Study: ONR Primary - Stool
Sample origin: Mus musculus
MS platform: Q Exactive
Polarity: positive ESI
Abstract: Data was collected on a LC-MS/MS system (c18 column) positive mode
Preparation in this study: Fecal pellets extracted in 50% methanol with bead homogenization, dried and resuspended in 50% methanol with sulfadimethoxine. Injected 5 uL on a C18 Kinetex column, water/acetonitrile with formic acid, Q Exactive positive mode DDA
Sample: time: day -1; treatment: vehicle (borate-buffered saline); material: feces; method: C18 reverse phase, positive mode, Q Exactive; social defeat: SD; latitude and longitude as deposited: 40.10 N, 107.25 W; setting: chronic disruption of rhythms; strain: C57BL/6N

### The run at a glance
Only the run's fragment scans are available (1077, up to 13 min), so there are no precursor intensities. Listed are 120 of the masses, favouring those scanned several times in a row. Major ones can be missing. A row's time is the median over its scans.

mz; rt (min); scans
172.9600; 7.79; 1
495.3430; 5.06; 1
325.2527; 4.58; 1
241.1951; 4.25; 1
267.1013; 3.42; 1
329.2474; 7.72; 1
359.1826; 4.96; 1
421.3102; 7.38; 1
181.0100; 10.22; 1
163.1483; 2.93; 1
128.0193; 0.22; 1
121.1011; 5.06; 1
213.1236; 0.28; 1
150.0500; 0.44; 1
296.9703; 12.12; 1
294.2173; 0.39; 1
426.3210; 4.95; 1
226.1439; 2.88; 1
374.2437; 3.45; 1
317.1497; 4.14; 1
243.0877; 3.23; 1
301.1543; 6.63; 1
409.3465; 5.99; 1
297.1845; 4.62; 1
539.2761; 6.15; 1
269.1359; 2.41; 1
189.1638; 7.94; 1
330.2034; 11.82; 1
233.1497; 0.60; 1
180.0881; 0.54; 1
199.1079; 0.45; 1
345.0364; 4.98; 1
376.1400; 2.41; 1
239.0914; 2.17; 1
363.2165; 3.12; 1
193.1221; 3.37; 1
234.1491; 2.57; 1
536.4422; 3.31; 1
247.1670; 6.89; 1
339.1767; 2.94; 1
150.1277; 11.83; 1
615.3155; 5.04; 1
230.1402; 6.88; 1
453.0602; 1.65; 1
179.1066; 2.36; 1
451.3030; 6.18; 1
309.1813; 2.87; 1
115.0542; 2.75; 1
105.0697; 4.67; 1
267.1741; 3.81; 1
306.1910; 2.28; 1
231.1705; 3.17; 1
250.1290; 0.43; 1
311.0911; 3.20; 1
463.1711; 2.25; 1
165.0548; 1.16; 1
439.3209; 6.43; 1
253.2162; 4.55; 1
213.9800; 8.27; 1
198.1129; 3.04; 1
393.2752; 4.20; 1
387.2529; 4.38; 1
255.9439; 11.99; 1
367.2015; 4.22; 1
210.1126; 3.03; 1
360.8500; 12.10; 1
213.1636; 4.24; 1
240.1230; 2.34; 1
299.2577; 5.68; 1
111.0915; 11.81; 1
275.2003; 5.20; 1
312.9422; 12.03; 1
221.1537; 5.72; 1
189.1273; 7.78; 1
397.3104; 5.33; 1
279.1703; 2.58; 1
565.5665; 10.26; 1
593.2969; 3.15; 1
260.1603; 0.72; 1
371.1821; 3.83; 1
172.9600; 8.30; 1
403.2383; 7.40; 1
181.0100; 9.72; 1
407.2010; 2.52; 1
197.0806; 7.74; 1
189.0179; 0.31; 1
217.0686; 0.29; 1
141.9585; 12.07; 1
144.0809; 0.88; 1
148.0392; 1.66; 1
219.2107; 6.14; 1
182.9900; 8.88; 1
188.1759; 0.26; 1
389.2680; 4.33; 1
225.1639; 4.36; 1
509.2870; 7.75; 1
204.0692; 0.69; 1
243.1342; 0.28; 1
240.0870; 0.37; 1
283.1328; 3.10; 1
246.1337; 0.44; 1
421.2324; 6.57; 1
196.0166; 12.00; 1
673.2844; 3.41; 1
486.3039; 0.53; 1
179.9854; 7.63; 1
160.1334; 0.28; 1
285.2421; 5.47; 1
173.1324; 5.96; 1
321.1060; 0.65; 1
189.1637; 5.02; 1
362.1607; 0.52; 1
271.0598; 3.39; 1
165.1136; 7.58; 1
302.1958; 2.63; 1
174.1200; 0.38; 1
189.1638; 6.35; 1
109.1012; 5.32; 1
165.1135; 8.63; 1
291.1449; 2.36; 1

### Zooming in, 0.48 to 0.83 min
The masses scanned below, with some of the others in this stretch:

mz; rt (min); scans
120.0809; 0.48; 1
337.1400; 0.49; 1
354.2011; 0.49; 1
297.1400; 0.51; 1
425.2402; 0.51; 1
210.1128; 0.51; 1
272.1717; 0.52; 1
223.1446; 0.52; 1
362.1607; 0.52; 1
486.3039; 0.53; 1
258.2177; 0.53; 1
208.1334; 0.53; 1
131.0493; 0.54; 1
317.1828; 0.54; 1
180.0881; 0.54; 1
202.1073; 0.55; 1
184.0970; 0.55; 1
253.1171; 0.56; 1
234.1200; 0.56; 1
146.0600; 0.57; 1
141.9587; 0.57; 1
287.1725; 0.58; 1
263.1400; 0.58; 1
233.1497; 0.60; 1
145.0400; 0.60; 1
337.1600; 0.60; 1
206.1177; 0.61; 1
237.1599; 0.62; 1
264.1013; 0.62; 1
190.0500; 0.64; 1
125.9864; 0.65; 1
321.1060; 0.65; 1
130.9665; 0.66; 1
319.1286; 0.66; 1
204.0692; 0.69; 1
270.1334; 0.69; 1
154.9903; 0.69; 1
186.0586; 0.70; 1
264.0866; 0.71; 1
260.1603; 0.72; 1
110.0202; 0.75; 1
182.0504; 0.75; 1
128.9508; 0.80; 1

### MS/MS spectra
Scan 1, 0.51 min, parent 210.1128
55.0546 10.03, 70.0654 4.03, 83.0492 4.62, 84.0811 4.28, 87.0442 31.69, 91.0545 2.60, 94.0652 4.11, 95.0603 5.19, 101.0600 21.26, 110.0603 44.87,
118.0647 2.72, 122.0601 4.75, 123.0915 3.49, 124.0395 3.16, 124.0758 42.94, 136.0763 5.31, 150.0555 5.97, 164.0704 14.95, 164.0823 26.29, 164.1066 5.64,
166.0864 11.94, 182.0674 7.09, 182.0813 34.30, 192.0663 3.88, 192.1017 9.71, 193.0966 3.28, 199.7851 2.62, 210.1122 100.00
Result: Composition C11H16NO3+; not identified further.
Assigned peaks:
  55.0546 C4H7+
  70.0654 C4H8N+
  83.0492 C5H7O+
  84.0811 C5H10N+
  87.0442 C4H7O2+
  91.0545 C7H7+
  94.0652 C6H8N+
  101.0600 C5H9O2+
  110.0603 C6H8NO+
  118.0647 C8H8N+ (loss of C3H8O3)
  122.0601 C7H8NO+ (loss of C4H8O2)
  124.0395 C6H6NO2+ (loss of C5H10O)
  124.0758 C7H10NO+ (loss of C4H6O2)
  136.0763 C8H10NO+ (loss of C3H6O2)
  150.0555 C8H8NO2+ (loss of C3H8O)
  164.0704 C9H10NO2+ (loss of C2H6O)
  164.1066 C10H14NO+ (loss of CH2O2)
  166.0864 C9H12NO2+ (loss of C2H4O)
  182.0813 C9H12NO3+ (loss of C2H4)
  192.1017 C11H14NO2+ (loss of H2O)
  210.1122 C11H16NO3+ (precursor)

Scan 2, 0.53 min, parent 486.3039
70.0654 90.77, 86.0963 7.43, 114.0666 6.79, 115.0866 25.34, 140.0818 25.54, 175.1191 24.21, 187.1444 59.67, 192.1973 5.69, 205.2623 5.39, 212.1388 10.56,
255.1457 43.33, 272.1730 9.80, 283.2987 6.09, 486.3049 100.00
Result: Likely formula C21H39N7O6 ([M+H]+, ion C21H40N7O6+). Likely class: Polypeptides.
Assigned peaks:
  70.0654 C4H8N+
  86.0963 C5H12N+
  114.0666 C4H8N3O+
  115.0866 C5H11N2O+
  140.0818 C6H10N3O+
  175.1191 C6H15N4O2+
  187.1444 C9H19N2O2+
  212.1388 C10H18N3O2+
  255.1457 C11H19N4O3+
  486.3049 C21H40N7O6+ (precursor)

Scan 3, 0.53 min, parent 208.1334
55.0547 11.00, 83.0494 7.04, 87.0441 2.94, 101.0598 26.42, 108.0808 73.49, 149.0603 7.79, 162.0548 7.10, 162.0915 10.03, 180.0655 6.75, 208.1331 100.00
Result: Composition C12H18NO2+; not identified further.
Assigned peaks:
  55.0547 C4H7+
  83.0494 C5H7O+
  87.0441 C4H7O2+
  101.0598 C5H9O2+
  108.0808 C7H10N+
  149.0603 C9H9O2+ (loss of C3H9N)
  162.0915 C10H12NO+ (loss of C2H6O)
  208.1331 C12H18NO2+ (precursor)

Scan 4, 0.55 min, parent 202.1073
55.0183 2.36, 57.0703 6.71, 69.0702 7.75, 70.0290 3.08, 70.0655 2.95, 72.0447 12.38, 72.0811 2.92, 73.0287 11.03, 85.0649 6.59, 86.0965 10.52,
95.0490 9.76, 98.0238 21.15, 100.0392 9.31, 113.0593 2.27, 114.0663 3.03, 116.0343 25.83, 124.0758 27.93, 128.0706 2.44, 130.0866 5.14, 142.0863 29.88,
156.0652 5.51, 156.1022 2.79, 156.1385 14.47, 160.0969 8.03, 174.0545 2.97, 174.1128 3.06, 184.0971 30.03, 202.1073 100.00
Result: pantothenic acid, C9H17NO5, [M+H-H2O]+, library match (level 2). SMILES OCC(C)(C)C(O)C(=O)NCCC(=O)O Regioisomers cannot be ruled out by MS2. (Organic oxygen compounds / Organooxygen compounds).
Assigned peaks:
  55.0183 C3H3O+
  57.0703 C4H9+
  69.0702 C5H9+
  70.0290 C3H4NO+
  72.0447 C3H6NO+
  73.0287 C3H5O2+
  85.0649 C5H9O+
  86.0965 C5H12N+
  95.0490 C6H7O+
  98.0238 C4H4NO2+
  100.0392 C4H6NO2+
  113.0593 C6H9O2+ (loss of C3H7NO2)
  116.0343 C4H6NO3+ from *C(=O)NCCC(=O)O
  124.0758 C7H10NO+ (loss of C2H6O3)
  130.0866 C6H12NO2+ (loss of C3H4O2)
  142.0863 C7H12NO2+ (loss of C2H4O2)
  156.1022 C8H14NO2+ (loss of CH2O2)
  160.0969 C7H14NO3+ (loss of C2H2O)
  174.1128 C8H16NO3+ (loss of CO)
  184.0971 C9H14NO3+ (loss of H2O)
  202.1073 C9H16NO4+ (precursor)

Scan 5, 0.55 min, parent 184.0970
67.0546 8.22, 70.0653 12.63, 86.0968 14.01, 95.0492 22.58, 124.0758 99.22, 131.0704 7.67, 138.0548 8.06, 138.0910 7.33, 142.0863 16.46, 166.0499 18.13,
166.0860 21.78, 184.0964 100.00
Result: Comes out with scan 4, and together they fit one molecule, C9H17NO5, as [M+H-H2O]+ there and [M+H-2H2O]+ here. So this ion is probably C9H14NO3+.
Assigned peaks:
  67.0546 C5H7+
  70.0653 C4H8N+
  86.0968 C5H12N+ (loss of C4H2O3)
  95.0492 C6H7O+ (loss of C3H7NO2)
  124.0758 C7H10NO+ (loss of C2H4O2)
  131.0704 C6H11O3+ (loss of C3H3N)
  138.0548 C7H8NO2+ (loss of C2H6O)
  138.0910 C8H12NO+ (loss of CH2O2)
  142.0863 C7H12NO2+ (loss of C2H2O)
  166.0860 C9H12NO2+ (loss of H2O)
  184.0964 C9H14NO3+ (precursor)

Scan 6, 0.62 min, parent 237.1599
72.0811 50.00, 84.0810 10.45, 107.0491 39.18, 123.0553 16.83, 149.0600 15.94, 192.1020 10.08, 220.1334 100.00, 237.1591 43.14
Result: [M+H]+ of C13H20N2O2; best candidate, uncertain: N-(4-aminobutyl)-3-(4-hydroxyphenyl)propanimidic acid, NCCCCNC(=O)CCc1ccc(O)cc1.
Possible structures for C13H20N2O2 [M+H]+ (probability):
  N-(4-aminobutyl)-3-(4-hydroxyphenyl)propanimidic acid, NCCCCNC(=O)CCc1ccc(O)cc1, p=0.62
  N-(4-aminobutyl)-3-(2-hydroxyphenyl)propanamide, NCCCCNC(=O)CCc1ccccc1O, p=0.04
  none of these, p=0.34
Assigned peaks:
  72.0811 C4H10N+
  84.0810 C5H10N+
  107.0491 C7H7O+
  123.0553 C6H7N2O+
  149.0600 C9H9O2+ (loss of C4H12N2)
  192.1020 C11H14NO2+ (loss of C2H7N)
  220.1334 C13H18NO2+ (loss of NH3)
  237.1591 C13H21N2O2+ (precursor)

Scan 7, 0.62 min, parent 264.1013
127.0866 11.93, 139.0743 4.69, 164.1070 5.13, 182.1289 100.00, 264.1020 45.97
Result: Fragments with one fitting formula: 127.0866 C6H11N2O+. Formula candidates: C9H18N3O4S+ 0.24. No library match.

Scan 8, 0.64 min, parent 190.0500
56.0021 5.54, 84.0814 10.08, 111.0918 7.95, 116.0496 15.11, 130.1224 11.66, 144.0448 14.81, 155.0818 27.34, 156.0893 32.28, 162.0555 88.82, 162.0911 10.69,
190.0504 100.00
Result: Likely formula C10H7NO3 ([M+H]+, ion C10H8NO3+).
Possible structures for C10H7NO3 [M+H]+ (probability):
  8-hydroxy-2-quinolinecarboxylic acid, O=C(O)c1ccc2cccc(O)c2n1, p=0.22
  Kynurenic acid, O=C(O)c1cc(=O)c2ccccc2[nH]1, p=0.21
  4-hydroxyisoquinoline-1-carboxylic acid, O=C(O)c1ncc(O)c2ccccc12, p=0.05
  none of these, p=0.52
Assigned peaks:
  116.0496 C8H6N+ (loss of C2H2O3)
  144.0448 C9H6NO+ (loss of CH2O2)
  162.0555 C9H8NO2+ (loss of CO)
  190.0504 C10H8NO3+ (precursor)

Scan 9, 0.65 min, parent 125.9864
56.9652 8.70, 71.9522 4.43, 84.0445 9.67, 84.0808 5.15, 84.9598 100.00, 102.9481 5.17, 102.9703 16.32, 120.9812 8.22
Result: Reads as calcium adduct ion (CaC3H4NO2+).

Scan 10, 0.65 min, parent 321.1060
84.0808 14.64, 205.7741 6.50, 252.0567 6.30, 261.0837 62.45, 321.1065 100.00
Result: Tentative composition C13H18N2NaO6+. This scan alone may not settle the call.
Assigned peaks:
  84.0808 C5H10N+
  261.0837 C11H14N2NaO4+ (loss of C2H4O2)
  321.1065 C13H18N2NaO6+ (precursor)

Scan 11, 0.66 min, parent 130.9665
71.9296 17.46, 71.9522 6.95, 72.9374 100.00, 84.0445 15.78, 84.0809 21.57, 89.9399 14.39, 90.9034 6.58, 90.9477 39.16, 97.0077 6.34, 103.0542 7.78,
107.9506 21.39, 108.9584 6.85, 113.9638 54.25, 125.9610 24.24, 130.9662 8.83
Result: Reads as inorganic or metal-containing ion.

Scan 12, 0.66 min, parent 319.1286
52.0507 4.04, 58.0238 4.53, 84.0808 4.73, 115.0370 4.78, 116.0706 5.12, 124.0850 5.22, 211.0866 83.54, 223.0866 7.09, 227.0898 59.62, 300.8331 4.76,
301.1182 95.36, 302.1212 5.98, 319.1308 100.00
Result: Likely formula C16H18N2O5 ([M+H]+, ion C16H19N2O5+). This scan alone may not settle the call.
Possible structures for C16H18N2O5 [M+H]+ (probability):
  1-(9H-pyrido[3,4-b]indol-1-yl)pentane-1,2,3,4,5-pentol, OCC(O)C(O)C(O)C(O)c1nccc2c1[nH]c1ccccc12 (in silico), p=0.08
  OCc1cc2c([nH]c3ccccc32)c(C(O)C(O)C(O)CO)n1, p=0.04
  1-(1H-perimidin-2-yl)pentane-1,2,3,4,5-pentol, OCC(O)C(O)C(O)C(O)C1=Nc2cccc3cccc(c23)N1, p=0.03
  none of these, p=0.85
Assigned peaks:
  84.0808 C5H10N+
  116.0706 C5H10NO2+
  211.0866 C13H11N2O+
  223.0866 C14H11N2O+
  301.1182 C16H17N2O4+ (loss of H2O)
  319.1308 C16H19N2O5+ (precursor)

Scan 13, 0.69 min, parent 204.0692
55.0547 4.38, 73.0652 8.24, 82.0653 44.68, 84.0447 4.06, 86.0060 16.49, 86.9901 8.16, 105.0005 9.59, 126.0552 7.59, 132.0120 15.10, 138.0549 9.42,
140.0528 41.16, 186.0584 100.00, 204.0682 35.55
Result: Likely formula C8H13NO3S ([M+H]+, ion C8H14NO3S+). This scan alone may not settle the call.
Assigned peaks:
  55.0547 C4H7+
  73.0652 C4H9O+
  82.0653 C5H8N+
  84.0447 C4H6NO+
  86.0060 C3H4NS+
  86.9901 C3H3OS+
  105.0005 C3H5O2S+ (loss of C5H9NO)
  126.0552 C6H8NO2+ (loss of C2H6OS)
  132.0120 C4H6NO2S+ (loss of C4H8O)
  138.0549 C7H8NO2+
  140.0528 C7H10NS+ (loss of CH2O2 + H2O)
  186.0584 C8H12NO2S+ (loss of H2O)
  204.0682 C8H14NO3S+ (precursor)

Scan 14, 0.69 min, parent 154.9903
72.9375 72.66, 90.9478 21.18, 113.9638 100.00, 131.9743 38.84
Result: Reads as inorganic or metal-containing ion.

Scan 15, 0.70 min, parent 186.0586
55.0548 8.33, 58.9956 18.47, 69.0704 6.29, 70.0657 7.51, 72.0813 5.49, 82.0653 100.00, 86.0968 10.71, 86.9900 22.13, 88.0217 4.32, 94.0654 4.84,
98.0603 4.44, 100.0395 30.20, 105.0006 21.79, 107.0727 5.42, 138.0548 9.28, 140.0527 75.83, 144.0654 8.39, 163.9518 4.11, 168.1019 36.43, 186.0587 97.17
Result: Elutes with scan 13, and the two masses fit one molecule, C8H13NO3S, as [M+H]+ there and [M+H-H2O]+ here. The ion is then C8H12NO2S+.
Assigned peaks:
  55.0548 C4H7+
  58.9956 C2H3S+
  69.0704 C5H9+
  70.0657 C4H8N+
  72.0813 C4H10N+
  82.0653 C5H8N+
  86.0968 C5H12N+ (loss of C3O2S)
  86.9900 C3H3OS+ (loss of C5H9NO)
  88.0217 C3H6NS+ (loss of C5H6O2)
  94.0654 C6H8N+ (loss of C2H4O2S)
  98.0603 C5H8NO+ (loss of C3H4OS)
  100.0395 C4H6NO2+ (loss of C4H6S)
  105.0006 C3H5O2S+ (loss of C5H7N)
  138.0548 C7H8NO2+ (loss of CH4S)
  140.0527 C7H10NS+ (loss of CH2O2)
  186.0587 C8H12NO2S+ (precursor)

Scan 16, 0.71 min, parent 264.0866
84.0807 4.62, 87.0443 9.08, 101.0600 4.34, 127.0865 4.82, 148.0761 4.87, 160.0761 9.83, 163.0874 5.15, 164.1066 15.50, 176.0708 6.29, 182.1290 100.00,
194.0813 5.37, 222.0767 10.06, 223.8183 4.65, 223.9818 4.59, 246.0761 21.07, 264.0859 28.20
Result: Mass differences fit H2O to 246.0761, C2H2O to 222.0767. Fragments with one fitting formula: 87.0443 C4H7O2+. No confident formula. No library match.

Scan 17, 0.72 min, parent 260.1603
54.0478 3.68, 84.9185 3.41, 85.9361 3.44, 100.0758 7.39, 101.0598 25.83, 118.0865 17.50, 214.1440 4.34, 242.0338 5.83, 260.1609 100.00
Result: Likely formula C11H21N3O4 ([M+H]+, ion C11H22N3O4+).
Assigned peaks:
  100.0758 C5H10NO+
  101.0598 C5H9O2+
  118.0865 C5H12NO2+
  260.1609 C11H22N3O4+ (precursor)

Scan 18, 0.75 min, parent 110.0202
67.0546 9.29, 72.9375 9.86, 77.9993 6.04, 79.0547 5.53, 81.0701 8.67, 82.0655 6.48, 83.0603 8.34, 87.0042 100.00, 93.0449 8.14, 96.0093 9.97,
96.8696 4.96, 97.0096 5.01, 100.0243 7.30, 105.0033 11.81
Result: Reads as inorganic or metal-containing ion.

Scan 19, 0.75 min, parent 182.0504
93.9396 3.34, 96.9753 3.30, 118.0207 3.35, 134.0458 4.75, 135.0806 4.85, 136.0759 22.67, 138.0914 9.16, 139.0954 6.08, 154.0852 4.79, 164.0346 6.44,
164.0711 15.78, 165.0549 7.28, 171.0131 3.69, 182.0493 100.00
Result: Fragments with one fitting formula: 136.0759 C8H10NO+, 135.0806 C9H11O+. Often a marker: 136.0759 (tyrosine immonium); isomers are possible. No confident formula. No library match.

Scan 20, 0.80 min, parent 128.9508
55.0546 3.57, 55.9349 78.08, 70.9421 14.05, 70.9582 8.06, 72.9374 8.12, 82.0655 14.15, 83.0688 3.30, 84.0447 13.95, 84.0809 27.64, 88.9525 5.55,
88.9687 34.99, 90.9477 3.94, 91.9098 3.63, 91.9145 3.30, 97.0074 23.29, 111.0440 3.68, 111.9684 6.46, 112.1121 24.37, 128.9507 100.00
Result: Reads as inorganic or metal-containing ion.

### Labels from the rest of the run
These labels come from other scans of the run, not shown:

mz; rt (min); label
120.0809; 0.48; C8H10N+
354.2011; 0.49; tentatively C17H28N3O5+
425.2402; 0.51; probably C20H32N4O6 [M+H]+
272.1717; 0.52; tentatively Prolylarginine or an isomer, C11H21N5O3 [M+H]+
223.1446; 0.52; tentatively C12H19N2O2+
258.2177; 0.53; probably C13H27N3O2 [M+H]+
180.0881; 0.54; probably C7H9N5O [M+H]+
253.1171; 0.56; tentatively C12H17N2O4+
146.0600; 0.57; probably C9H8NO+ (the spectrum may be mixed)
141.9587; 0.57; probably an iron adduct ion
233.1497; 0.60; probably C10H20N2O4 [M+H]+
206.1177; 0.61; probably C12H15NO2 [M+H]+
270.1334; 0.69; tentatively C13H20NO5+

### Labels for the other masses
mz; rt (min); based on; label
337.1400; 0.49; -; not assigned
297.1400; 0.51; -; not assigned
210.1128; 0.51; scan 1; C11H16NO3+
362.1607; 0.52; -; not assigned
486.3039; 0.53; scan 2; probably C21H39N7O6 [M+H]+
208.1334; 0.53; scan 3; C12H18NO2+
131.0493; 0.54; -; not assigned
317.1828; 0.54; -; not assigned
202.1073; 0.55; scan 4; putatively pantothenic acid, C9H17NO5 [M+H-H2O]+
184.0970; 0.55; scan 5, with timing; probably [M+H-2H2O]+ of the molecule that gives 202.1073 (putatively pantothenic acid)
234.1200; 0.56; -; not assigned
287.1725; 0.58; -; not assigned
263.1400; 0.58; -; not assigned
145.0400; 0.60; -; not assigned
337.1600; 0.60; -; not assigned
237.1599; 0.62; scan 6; tentatively N-(4-aminobutyl)-3-(4-hydroxyphenyl)propanimidic acid, C13H20N2O2 [M+H]+
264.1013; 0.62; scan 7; not assigned
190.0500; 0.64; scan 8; probably C10H7NO3 [M+H]+
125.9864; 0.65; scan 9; probably a calcium adduct ion
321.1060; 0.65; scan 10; tentatively C13H18N2NaO6+
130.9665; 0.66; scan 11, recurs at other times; probably an inorganic or metal-containing ion (perhaps background, or a peak's tail)
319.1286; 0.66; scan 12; probably C16H18N2O5 [M+H]+
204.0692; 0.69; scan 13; probably C8H13NO3S [M+H]+
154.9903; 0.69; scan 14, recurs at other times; probably an inorganic or metal-containing ion (perhaps background, or a peak's tail)
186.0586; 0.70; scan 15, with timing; probably [M+H-H2O]+ of the molecule that gives 204.0692 (C8H13NO3S)
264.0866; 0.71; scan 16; not assigned
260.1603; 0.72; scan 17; probably C11H21N3O4 [M+H]+
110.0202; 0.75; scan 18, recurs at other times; probably an inorganic or metal-containing ion (perhaps background, or a peak's tail)
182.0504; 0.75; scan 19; not assigned
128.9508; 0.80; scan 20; probably an inorganic or metal-containing ion

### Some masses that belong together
- At 0.55 min, 2 masses probably come from one molecule, putatively pantothenic acid (C9H17NO5): 202.1073 [M+H-H2O]+ and 184.0970 [M+H-2H2O]+.
- At 0.69 min, 2 masses probably come from one molecule, C8H13NO3S: 204.0692 [M+H]+ and 186.0586 [M+H-H2O]+.